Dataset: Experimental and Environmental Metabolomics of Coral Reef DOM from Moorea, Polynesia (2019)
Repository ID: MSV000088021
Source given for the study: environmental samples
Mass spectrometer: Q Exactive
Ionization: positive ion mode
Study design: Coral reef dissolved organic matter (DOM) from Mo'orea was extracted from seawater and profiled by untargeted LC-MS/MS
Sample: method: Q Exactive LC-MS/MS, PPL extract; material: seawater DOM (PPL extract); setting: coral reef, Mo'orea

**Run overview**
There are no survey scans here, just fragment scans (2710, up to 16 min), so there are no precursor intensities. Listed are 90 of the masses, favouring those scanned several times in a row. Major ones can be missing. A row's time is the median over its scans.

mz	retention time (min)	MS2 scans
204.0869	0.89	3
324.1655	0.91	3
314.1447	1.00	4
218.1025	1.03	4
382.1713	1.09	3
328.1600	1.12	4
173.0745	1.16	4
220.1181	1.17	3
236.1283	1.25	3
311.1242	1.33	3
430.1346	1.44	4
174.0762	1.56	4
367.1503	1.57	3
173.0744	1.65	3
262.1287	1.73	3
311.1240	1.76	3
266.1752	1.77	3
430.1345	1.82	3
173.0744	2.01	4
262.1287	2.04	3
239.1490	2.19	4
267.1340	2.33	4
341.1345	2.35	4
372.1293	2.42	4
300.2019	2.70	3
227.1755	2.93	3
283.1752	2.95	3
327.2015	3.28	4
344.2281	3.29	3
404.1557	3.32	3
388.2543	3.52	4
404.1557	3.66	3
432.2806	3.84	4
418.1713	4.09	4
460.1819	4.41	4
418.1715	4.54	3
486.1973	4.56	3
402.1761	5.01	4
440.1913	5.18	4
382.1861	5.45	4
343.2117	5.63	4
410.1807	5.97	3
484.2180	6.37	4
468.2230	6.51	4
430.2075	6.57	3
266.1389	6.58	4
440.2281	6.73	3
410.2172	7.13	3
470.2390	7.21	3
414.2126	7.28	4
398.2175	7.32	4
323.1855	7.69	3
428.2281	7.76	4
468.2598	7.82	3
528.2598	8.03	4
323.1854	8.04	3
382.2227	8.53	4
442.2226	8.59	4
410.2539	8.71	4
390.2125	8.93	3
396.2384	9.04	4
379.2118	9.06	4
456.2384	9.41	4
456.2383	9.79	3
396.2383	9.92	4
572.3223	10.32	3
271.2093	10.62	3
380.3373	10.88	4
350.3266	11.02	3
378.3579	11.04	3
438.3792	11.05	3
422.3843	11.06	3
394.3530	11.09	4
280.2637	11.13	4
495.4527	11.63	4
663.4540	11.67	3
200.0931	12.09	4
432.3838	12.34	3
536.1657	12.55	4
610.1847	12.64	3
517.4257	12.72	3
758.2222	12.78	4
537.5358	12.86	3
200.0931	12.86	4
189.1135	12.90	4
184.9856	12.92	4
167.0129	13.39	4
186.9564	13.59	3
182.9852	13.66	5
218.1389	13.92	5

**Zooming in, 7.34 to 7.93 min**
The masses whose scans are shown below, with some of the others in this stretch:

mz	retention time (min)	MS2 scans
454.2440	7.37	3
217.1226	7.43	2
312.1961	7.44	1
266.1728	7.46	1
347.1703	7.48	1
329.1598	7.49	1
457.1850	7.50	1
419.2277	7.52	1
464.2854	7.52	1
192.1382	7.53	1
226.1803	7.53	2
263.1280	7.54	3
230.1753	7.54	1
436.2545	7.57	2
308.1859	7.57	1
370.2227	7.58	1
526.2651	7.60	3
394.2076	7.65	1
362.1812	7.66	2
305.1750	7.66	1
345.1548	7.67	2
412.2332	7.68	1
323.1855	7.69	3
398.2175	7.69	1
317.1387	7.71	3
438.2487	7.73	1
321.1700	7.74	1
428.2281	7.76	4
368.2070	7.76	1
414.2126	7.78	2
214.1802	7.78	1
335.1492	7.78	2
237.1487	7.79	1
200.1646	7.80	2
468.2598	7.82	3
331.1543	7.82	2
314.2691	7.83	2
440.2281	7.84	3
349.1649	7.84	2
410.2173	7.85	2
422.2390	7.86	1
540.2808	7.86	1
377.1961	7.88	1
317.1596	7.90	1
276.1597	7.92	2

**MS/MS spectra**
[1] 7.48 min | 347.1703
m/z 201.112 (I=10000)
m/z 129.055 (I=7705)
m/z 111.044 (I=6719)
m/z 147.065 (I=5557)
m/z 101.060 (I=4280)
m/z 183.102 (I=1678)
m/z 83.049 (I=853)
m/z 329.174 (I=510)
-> C16H27O8+; most likely C16H26O8 as [M+H]+. No structure assigned.
Possible structures for C16H26O8 [M+H]+ (probability):
  6-[4-(5-carboxypentanoyloxy)butoxy]-6-oxohexanoic acid, O=C(O)CCCCC(=O)OCCCCOC(=O)CCCCC(=O)O 42%
  6-[3-(5-carboxypentanoyloxy)butoxy]-6-oxohexanoic acid, CC(CCOC(=O)CCCCC(=O)O)OC(=O)CCCCC(=O)O 15%
  CC(COC(=O)CCCCC(=O)O)COC(=O)CCCCC(=O)O 5%
  other 38%
Annotated peaks:
  83.049 C5H7O+
  101.060 C5H9O2+
  111.044 C6H7O2+
  129.055 C6H9O3+
  147.065 C6H11O4+
  183.102 C10H15O3+
  201.112 C10H17O4+

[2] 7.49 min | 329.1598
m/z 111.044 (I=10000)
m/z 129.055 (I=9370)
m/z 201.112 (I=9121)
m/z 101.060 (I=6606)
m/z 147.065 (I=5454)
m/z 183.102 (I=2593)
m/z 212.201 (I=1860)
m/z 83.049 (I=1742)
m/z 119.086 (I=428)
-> Elutes with scan 1, and the two masses fit one molecule, C16H26O8, as [M+H]+ there and [M+H-H2O]+ here. That would make the ion C16H25O7+.
Possible structures for C16H26O8 [M+H-H2O]+ (probability):
  6-[4-(5-carboxypentanoyloxy)butoxy]-6-oxohexanoic acid, O=C(O)CCCCC(=O)OCCCCOC(=O)CCCCC(=O)O 16%
  6-[3-(5-carboxypentanoyloxy)butoxy]-6-oxohexanoic acid, CC(CCOC(=O)CCCCC(=O)O)OC(=O)CCCCC(=O)O 12%
  CC(COC(=O)CCCCC(=O)O)COC(=O)CCCCC(=O)O 12%
  other 60%
Annotated peaks:
  83.049 C5H7O+
  101.060 C5H9O2+
  111.044 C6H7O2+
  119.086 C9H11+
  129.055 C6H9O3+
  147.065 C6H11O4+
  183.102 C10H15O3+
  201.112 C10H17O4+

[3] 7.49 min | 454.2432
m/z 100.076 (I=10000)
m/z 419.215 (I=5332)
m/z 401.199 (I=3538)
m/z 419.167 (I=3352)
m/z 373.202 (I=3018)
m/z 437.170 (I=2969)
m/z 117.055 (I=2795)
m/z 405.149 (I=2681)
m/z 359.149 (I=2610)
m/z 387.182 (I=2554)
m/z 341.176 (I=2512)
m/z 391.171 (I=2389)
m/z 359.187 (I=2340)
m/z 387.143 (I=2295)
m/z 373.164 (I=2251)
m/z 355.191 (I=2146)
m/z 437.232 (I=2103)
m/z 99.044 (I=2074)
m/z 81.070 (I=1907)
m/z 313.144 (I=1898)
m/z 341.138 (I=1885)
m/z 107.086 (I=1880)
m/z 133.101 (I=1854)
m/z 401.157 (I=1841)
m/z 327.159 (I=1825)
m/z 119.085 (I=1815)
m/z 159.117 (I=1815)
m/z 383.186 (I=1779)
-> Ion formula C23H36NO8+; adduct and structure open.
Annotated peaks:
  81.070 C6H9+
  99.044 C5H7O2+
  107.086 C8H11+
  117.055 C5H9O3+
  119.085 C9H11+
  133.101 C10H13+
  159.117 C12H15+
  327.159 C20H23O4+
  341.138 C20H21O5+
  341.176 C21H25O4+
  355.191 C22H27O4+
  359.149 C20H23O6+
  359.187 C21H27O5+
  373.202 C22H29O5+
  383.186 C23H27O5+
  387.182 C22H27O6+

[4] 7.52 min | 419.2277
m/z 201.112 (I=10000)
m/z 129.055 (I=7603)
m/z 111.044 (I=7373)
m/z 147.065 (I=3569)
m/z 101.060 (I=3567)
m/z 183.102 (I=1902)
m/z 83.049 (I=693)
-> C20H34O9, [M+H]+: (AA-BD)2 linear or an isomer (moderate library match). C(CCC(=O)OCCCCOC(=O)CCCCC(=O)O)CC(=O)OCCCCO.
Annotated peaks:
  83.049 C5H7O+
  101.060 C5H9O2+
  111.044 C6H7O2+
  129.055 C6H9O3+
  147.065 C6H11O4+
  183.102 C10H15O3+
  201.112 C10H17O4+

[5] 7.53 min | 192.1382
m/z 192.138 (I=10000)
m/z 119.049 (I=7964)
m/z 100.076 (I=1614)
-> C12H17NO, seen as [M+H]+; assigned to DEET, CCN(CC)C(=O)c1cccc(C)c1. Class: Benzene and substituted derivatives.
Possible structures for C12H17NO [M+H]+ (probability):
  DEET, CCN(CC)C(=O)c1cccc(C)c1 94%
  other 6%
Annotated peaks:
  100.076 C5H10NO+ (*C(=O)N(CC)CC)
  119.049 C8H7O+ (*C(=O)c1cccc(C)c1)
  192.138 C12H18NO+ (precursor)

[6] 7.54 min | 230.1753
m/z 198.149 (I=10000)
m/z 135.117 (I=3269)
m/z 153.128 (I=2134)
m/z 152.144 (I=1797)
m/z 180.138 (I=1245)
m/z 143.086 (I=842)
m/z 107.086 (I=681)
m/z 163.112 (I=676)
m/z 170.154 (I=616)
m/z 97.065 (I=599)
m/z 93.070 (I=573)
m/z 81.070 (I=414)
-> C12H24NO3+; most likely C12H23NO3 as [M+H]+. No structure assigned. Class: Fatty Acyls.
Annotated peaks:
  81.070 C6H9+
  93.070 C7H9+
  97.065 C6H9O+
  107.086 C8H11+
  135.117 C10H15+
  152.144 C10H18N+
  153.128 C10H17O+
  163.112 C11H15O+
  170.154 C10H20NO+
  180.138 C11H18NO+
  198.149 C11H20NO2+

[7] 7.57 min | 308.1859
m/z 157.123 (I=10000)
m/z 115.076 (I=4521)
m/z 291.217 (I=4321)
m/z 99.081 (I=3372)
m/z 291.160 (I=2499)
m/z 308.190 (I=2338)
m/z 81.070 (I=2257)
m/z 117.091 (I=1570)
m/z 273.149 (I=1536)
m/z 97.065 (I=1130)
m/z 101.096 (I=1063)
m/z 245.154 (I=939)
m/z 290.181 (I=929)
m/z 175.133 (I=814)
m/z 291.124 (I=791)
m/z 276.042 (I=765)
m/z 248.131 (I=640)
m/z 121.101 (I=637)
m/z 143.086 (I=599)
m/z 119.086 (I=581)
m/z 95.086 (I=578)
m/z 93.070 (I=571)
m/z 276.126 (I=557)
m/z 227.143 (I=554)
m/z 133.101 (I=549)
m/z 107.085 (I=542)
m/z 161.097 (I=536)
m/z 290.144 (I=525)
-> C17H26NO4+; most likely C17H22O4 as [M+NH4]+. No structure assigned.
Annotated peaks:
  81.070 C6H9+
  93.070 C7H9+
  95.086 C7H11+
  97.065 C6H9O+
  99.081 C6H11O+
  101.096 C6H13O+
  107.085 C8H11+
  115.076 C6H11O2+
  117.091 C6H13O2+
  119.086 C9H11+
  121.101 C9H13+
  133.101 C10H13+
  143.086 C11H11+
  157.123 C9H17O2+
  161.097 C11H13O+
  175.133 C9H19O3+
  227.143 C16H19O+
  245.154 C16H21O2+
  273.149 C17H21O3+
  291.160 C17H23O4+
  308.190 C17H26NO4+ (precursor)

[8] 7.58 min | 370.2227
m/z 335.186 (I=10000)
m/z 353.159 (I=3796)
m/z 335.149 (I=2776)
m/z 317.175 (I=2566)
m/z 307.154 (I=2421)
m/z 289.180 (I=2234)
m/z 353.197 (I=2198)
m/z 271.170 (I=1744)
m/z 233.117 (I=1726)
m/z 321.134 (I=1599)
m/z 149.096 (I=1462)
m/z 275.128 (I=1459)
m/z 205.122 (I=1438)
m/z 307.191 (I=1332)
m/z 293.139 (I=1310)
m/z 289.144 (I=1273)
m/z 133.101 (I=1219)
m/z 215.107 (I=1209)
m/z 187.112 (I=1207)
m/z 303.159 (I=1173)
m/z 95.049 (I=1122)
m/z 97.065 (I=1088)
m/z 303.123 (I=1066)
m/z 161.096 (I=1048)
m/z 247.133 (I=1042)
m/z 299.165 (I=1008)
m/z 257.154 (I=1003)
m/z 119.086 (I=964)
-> C19H32NO6+; most likely C19H28O6 as [M+NH4]+. No structure assigned.
Annotated peaks:
  95.049 C6H7O+
  97.065 C6H9O+
  119.086 C9H11+
  133.101 C10H13+
  149.096 C10H13O+
  161.096 C11H13O+
  187.112 C13H15O+
  205.122 C13H17O2+
  257.154 C17H21O2+
  271.170 C18H23O2+
  275.128 C16H19O4+
  289.144 C17H21O4+
  289.180 C18H25O3+
  293.139 C16H21O5+
  299.165 C19H23O3+
  303.159 C18H23O4+
  307.154 C17H23O5+
  307.191 C18H27O4+
  317.175 C19H25O4+
  335.186 C19H27O5+
  353.197 C19H29O6+

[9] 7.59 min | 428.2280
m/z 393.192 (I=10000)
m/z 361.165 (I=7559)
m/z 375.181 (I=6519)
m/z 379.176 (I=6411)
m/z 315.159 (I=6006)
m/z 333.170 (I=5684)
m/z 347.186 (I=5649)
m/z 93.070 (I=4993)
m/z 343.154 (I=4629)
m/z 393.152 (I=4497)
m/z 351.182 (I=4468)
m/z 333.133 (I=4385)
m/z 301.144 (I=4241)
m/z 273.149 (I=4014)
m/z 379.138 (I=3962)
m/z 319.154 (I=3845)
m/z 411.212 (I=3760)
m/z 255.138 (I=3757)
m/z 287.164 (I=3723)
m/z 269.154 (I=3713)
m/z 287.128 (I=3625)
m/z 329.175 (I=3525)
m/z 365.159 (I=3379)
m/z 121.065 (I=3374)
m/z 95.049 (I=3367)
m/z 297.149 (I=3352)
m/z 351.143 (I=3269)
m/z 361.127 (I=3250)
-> C21H34NO8+; most likely C21H30O8 as [M+NH4]+. No structure assigned.
Annotated peaks:
  93.070 C7H9+
  95.049 C6H7O+
  121.065 C8H9O+
  269.154 C18H21O2+
  287.164 C18H23O3+
  297.149 C19H21O3+
  301.144 C18H21O4+
  315.159 C19H23O4+
  319.154 C18H23O5+
  329.175 C20H25O4+
  333.133 C18H21O6+
  333.170 C19H25O5+
  343.154 C20H23O5+
  347.186 C20H27O5+
  351.143 C18H23O7+
  351.182 C19H27O6+
  361.165 C20H25O6+
  365.159 C19H25O7+
  375.181 C21H27O6+
  379.176 C20H27O7+
  393.192 C21H29O7+

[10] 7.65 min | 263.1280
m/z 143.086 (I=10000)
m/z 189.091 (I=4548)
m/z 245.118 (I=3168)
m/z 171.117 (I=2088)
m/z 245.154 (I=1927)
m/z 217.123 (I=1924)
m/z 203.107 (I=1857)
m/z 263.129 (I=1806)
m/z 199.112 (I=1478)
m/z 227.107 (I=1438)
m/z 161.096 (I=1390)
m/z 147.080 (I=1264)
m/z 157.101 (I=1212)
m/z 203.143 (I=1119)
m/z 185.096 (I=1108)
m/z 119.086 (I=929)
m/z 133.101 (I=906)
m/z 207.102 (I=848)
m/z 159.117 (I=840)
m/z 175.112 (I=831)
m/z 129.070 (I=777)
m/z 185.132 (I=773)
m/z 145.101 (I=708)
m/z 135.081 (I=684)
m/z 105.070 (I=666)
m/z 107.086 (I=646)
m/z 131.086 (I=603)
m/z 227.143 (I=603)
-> Ion formula C15H19O4+; adduct and structure open.
Annotated peaks:
  105.070 C8H9+
  107.086 C8H11+
  119.086 C9H11+
  129.070 C10H9+
  131.086 C10H11+
  133.101 C10H13+
  135.081 C9H11O+
  143.086 C11H11+
  145.101 C11H13+
  147.080 C10H11O+
  157.101 C12H13+
  159.117 C12H15+
  161.096 C11H13O+
  171.117 C13H15+
  175.112 C12H15O+
  185.096 C13H13O+
  185.132 C14H17+
  189.091 C12H13O2+
  199.112 C14H15O+
  203.107 C13H15O2+
  207.102 C12H15O3+
  217.123 C14H17O2+
  227.107 C15H15O2+
  245.118 C15H17O3+
  263.129 C15H19O4+ (precursor)

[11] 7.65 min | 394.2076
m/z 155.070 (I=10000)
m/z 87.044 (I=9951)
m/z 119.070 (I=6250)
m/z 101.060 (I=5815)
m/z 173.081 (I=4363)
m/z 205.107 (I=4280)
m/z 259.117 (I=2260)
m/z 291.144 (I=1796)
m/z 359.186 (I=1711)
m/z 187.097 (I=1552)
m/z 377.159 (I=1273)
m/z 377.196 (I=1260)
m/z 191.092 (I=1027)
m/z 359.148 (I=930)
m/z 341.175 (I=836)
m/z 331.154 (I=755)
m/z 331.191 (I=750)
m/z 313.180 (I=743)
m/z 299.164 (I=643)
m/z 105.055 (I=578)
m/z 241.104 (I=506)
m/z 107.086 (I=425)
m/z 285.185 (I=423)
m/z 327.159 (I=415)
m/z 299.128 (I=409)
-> C17H32NO9+; most likely C17H28O9 as [M+NH4]+. No structure assigned. Class: Carboxylic acids and derivatives.
Annotated peaks:
  87.044 C4H7O2+
  101.060 C5H9O2+
  105.055 C4H9O3+
  107.086 C8H11+
  119.070 C5H11O3+
  155.070 C8H11O3+
  173.081 C8H13O4+
  187.097 C9H15O4+
  191.092 C8H15O5+
  205.107 C9H17O5+
  259.117 C12H19O6+
  291.144 C13H23O7+

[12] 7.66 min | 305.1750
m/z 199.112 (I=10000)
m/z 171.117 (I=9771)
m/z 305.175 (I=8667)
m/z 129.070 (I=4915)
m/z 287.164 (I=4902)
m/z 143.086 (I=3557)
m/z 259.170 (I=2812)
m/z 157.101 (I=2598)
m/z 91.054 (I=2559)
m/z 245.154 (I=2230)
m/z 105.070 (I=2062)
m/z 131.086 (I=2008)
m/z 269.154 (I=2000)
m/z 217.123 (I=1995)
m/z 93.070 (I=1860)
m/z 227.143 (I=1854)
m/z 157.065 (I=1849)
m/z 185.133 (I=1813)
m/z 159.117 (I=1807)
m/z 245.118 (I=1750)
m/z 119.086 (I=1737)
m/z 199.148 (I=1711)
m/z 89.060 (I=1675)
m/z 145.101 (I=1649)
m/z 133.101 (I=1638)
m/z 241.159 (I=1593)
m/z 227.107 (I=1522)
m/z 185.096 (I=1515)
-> Ion formula C18H25O4+; adduct and structure open.
Annotated peaks:
  91.054 C7H7+
  93.070 C7H9+
  105.070 C8H9+
  119.086 C9H11+
  129.070 C10H9+
  131.086 C10H11+
  133.101 C10H13+
  143.086 C11H11+
  145.101 C11H13+
  157.065 C11H9O+
  157.101 C12H13+
  159.117 C12H15+
  171.117 C13H15+
  185.096 C13H13O+
  185.133 C14H17+
  199.112 C14H15O+
  199.148 C15H19+
  217.123 C14H17O2+
  227.107 C15H15O2+
  227.143 C16H19O+
  241.159 C17H21O+
  245.118 C15H17O3+
  245.154 C16H21O2+
  259.170 C17H23O2+
  269.154 C18H21O2+
  287.164 C18H23O3+
  305.175 C18H25O4+ (precursor)

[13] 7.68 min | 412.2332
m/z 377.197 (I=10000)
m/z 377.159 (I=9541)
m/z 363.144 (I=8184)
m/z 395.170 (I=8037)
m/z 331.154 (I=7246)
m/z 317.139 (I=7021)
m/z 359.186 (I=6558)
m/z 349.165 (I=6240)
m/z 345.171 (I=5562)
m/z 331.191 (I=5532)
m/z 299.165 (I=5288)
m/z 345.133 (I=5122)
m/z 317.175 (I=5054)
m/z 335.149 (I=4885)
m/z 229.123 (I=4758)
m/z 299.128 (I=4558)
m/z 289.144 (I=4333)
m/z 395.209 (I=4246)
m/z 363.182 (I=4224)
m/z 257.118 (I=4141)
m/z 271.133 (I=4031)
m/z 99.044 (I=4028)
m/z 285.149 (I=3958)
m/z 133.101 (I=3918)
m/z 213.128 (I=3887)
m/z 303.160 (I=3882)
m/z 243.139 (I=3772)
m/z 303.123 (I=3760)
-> C21H34NO7+; most likely C21H30O7 as [M+NH4]+. No structure assigned.
Annotated peaks:
  99.044 C5H7O2+
  133.101 C10H13+
  213.128 C15H17O+
  285.149 C18H21O3+
  299.128 C18H19O4+
  299.165 C19H23O3+
  303.160 C18H23O4+
  317.139 C18H21O5+
  317.175 C19H25O4+
  331.154 C19H23O5+
  331.191 C20H27O4+
  335.149 C18H23O6+
  345.171 C20H25O5+
  349.165 C19H25O6+
  359.186 C21H27O5+
  363.182 C20H27O6+
  377.197 C21H29O6+

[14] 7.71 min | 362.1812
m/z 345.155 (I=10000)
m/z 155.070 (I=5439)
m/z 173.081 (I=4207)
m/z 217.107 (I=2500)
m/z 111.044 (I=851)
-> C16H28NO8+; most likely C16H24O8 as [M+NH4]+. No structure assigned. Class: Carboxylic acids and derivatives.
Possible structures for C16H24O8 [M+NH4]+ (probability):
  1,4,11,14-tetraoxacycloicosane-5,10,15,20-tetrone, O=C1CCCCC(=O)OCCOC(=O)CCCCC(=O)OCCO1 44%
  1,6,11,16-tetraoxacycloicosane-2,5,12,15-tetrone, O=C1CCC(=O)OCCCCOC(=O)CCC(=O)OCCCCO1 3%
  other 53%
Annotated peaks:
  111.044 C6H7O2+
  155.070 C8H11O3+
  173.081 C8H13O4+
  217.107 C10H17O5+
  345.155 C16H25O8+

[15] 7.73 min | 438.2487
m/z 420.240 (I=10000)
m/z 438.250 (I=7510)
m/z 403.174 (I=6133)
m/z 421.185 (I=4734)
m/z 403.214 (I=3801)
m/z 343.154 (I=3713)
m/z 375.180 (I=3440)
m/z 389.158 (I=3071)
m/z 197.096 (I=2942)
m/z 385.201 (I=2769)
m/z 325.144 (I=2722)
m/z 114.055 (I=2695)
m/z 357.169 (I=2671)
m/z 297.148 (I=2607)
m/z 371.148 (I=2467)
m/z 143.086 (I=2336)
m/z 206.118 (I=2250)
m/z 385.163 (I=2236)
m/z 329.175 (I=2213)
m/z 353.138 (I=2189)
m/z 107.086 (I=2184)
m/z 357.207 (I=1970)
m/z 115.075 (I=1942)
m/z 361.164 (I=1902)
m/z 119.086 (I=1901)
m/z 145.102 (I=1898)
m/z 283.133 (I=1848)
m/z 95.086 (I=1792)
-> Ion formula C23H36NO7+; adduct and structure open.
Annotated peaks:
  95.086 C7H11+
  107.086 C8H11+
  115.075 C6H11O2+
  119.086 C9H11+
  143.086 C11H11+
  145.102 C11H13+
  197.096 C14H13O+
  206.118 C12H16NO2+
  325.144 C20H21O4+
  329.175 C20H25O4+
  343.154 C20H23O5+
  357.169 C21H25O5+
  357.207 C22H29O4+
  361.164 C20H25O6+
  375.180 C21H27O6+
  385.201 C23H29O5+
  420.240 C23H34NO6+
  438.250 C23H36NO7+ (precursor)

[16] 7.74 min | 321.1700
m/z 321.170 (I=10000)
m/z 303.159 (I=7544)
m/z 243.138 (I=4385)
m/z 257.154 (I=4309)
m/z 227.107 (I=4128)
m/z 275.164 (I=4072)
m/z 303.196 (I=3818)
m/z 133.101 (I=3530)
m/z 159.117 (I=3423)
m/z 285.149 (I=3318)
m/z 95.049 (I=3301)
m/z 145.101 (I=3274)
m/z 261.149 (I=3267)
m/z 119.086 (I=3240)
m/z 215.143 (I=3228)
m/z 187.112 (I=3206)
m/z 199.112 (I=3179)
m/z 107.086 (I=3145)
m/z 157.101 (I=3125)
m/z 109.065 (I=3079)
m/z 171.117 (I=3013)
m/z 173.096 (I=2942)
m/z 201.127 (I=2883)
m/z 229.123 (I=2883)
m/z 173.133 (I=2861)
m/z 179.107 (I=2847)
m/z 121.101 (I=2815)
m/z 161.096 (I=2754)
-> Ion formula C18H25O5+; adduct and structure open.
Annotated peaks:
  95.049 C6H7O+
  107.086 C8H11+
  109.065 C7H9O+
  119.086 C9H11+
  121.101 C9H13+
  133.101 C10H13+
  145.101 C11H13+
  157.101 C12H13+
  159.117 C12H15+
  161.096 C11H13O+
  171.117 C13H15+
  173.096 C12H13O+
  173.133 C13H17+
  179.107 C11H15O2+
  187.112 C13H15O+
  199.112 C14H15O+
  201.127 C14H17O+
  215.143 C15H19O+
  227.107 C15H15O2+
  229.123 C15H17O2+
  243.138 C16H19O2+
  257.154 C17H21O2+
  261.149 C16H21O3+
  275.164 C17H23O3+
  285.149 C18H21O3+
  303.159 C18H23O4+
  321.170 C18H25O5+ (precursor)

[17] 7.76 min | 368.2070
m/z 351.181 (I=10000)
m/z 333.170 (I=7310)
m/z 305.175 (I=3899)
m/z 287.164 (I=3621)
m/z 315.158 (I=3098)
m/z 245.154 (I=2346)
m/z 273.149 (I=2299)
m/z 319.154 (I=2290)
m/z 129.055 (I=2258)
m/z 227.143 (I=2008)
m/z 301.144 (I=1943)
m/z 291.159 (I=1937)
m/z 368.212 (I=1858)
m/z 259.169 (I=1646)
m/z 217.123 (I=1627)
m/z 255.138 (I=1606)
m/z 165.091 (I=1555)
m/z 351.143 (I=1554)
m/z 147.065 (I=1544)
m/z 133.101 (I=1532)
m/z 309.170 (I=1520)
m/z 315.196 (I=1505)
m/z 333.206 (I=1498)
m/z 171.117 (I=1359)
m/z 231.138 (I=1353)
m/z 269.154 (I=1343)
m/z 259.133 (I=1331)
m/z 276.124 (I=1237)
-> C19H30NO6+; most likely C19H26O6 as [M+NH4]+. No structure assigned.
Annotated peaks:
  129.055 C6H9O3+
  133.101 C10H13+
  147.065 C6H11O4+
  165.091 C10H13O2+
  171.117 C13H15+
  217.123 C14H17O2+
  227.143 C16H19O+
  231.138 C15H19O2+
  245.154 C16H21O2+
  255.138 C17H19O2+
  259.133 C16H19O3+
  259.169 C17H23O2+
  269.154 C18H21O2+
  273.149 C17H21O3+
  287.164 C18H23O3+
  291.159 C17H23O4+
  301.144 C18H21O4+
  305.175 C18H25O4+
  309.170 C17H25O5+
  319.154 C18H23O5+
  333.170 C19H25O5+
  351.181 C19H27O6+

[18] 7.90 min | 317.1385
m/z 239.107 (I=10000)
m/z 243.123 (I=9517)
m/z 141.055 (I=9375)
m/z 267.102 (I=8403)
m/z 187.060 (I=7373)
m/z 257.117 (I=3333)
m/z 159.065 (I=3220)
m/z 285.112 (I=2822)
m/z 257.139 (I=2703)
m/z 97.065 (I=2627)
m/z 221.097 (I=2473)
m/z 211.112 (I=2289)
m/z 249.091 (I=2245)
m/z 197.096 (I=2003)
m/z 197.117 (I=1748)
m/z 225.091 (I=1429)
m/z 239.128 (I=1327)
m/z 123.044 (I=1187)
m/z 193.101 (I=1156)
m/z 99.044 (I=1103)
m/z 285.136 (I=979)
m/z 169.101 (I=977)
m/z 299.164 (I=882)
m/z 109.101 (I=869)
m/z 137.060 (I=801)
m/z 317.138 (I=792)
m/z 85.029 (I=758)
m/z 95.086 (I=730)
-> Ion formula C18H21O5+; adduct and structure open.
Annotated peaks:
  85.029 C4H5O2+
  95.086 C7H11+
  97.065 C6H9O+
  99.044 C5H7O2+
  109.101 C8H13+
  123.044 C7H7O2+
  137.060 C8H9O2+
  141.055 C7H9O3+
  159.065 C7H11O4+
  169.101 C13H13+
  187.060 C8H11O5+
  193.101 C15H13+
  197.096 C14H13O+
  197.117 C11H17O3+
  211.112 C15H15O+
  221.097 C16H13O+
  225.091 C15H13O2+
  239.107 C16H15O2+
  249.091 C17H13O2+
  257.117 C16H17O3+
  267.102 C17H15O3+
  285.112 C17H17O4+
  317.138 C18H21O5+ (precursor)

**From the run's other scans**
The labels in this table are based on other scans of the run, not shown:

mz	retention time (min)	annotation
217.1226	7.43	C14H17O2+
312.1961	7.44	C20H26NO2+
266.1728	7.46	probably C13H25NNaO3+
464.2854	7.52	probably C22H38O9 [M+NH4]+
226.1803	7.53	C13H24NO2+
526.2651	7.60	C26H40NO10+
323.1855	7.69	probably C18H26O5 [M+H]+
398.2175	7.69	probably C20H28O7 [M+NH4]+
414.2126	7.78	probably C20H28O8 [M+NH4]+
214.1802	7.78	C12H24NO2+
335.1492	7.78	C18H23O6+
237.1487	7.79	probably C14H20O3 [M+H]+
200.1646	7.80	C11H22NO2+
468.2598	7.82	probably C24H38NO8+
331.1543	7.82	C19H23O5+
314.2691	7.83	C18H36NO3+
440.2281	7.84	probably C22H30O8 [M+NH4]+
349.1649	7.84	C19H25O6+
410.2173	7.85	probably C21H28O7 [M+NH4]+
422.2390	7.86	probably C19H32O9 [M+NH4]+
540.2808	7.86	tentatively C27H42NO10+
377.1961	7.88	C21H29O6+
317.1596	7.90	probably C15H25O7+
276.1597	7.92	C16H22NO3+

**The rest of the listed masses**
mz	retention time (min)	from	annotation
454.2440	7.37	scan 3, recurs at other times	C23H36NO8+ (perhaps background, or a peak's tail)
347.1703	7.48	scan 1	probably C16H26O8 [M+H]+
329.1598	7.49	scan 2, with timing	probably [M+H-H2O]+ of the molecule that gives 347.1703 (C16H26O8)
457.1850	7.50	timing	probably [M+K]+ of the molecule that gives 419.2277 (tentatively (AA-BD)2 linear or an isomer), usually a lab contaminant
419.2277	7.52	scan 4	tentatively (AA-BD)2 linear or an isomer, C20H34O9 [M+H]+, usually a lab contaminant
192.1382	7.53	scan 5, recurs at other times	DEET, C12H17NO [M+H]+ (perhaps background, or a peak's tail)
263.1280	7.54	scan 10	C15H19O4+
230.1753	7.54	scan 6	probably C12H23NO3 [M+H]+
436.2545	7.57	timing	probably [M+NH4]+ of the molecule that gives 419.2277 (tentatively (AA-BD)2 linear or an isomer), usually a lab contaminant
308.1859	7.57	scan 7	probably C17H22O4 [M+NH4]+
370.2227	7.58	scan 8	probably C19H28O6 [M+NH4]+
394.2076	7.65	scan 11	probably C17H28O9 [M+NH4]+
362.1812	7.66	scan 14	probably C16H24O8 [M+NH4]+
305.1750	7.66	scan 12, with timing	probably [M+H-H2O]+ of the molecule that gives 323.1855 (C18H26O5)
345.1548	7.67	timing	probably [M+H]+ of the molecule that gives 362.1812 (C16H24O8)
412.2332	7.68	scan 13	probably C21H30O7 [M+NH4]+
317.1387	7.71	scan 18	C18H21O5+
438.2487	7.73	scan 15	C23H36NO7+
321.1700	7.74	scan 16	C18H25O5+
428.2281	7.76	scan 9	probably C21H30O8 [M+NH4]+
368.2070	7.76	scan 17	probably C19H26O6 [M+NH4]+

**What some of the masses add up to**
- At 7.48 min, 2 masses probably come from one molecule, C16H26O8: 347.1703 [M+H]+ and 329.1598 [M+H-H2O]+.
- At 7.52 min, 3 masses probably come from one molecule, tentatively (AA-BD)2 linear or an isomer (C20H34O9), usually a lab contaminant: 419.2277 [M+H]+, 436.2545 [M+NH4]+ and 457.1850 [M+K]+.
- At 7.66 min, 2 masses probably come from one molecule, C16H24O8: 362.1812 [M+NH4]+ and 345.1548 [M+H]+.
- At 7.69 min, 2 masses probably come from one molecule, C18H26O5: 323.1855 [M+H]+ and 305.1750 [M+H-H2O]+.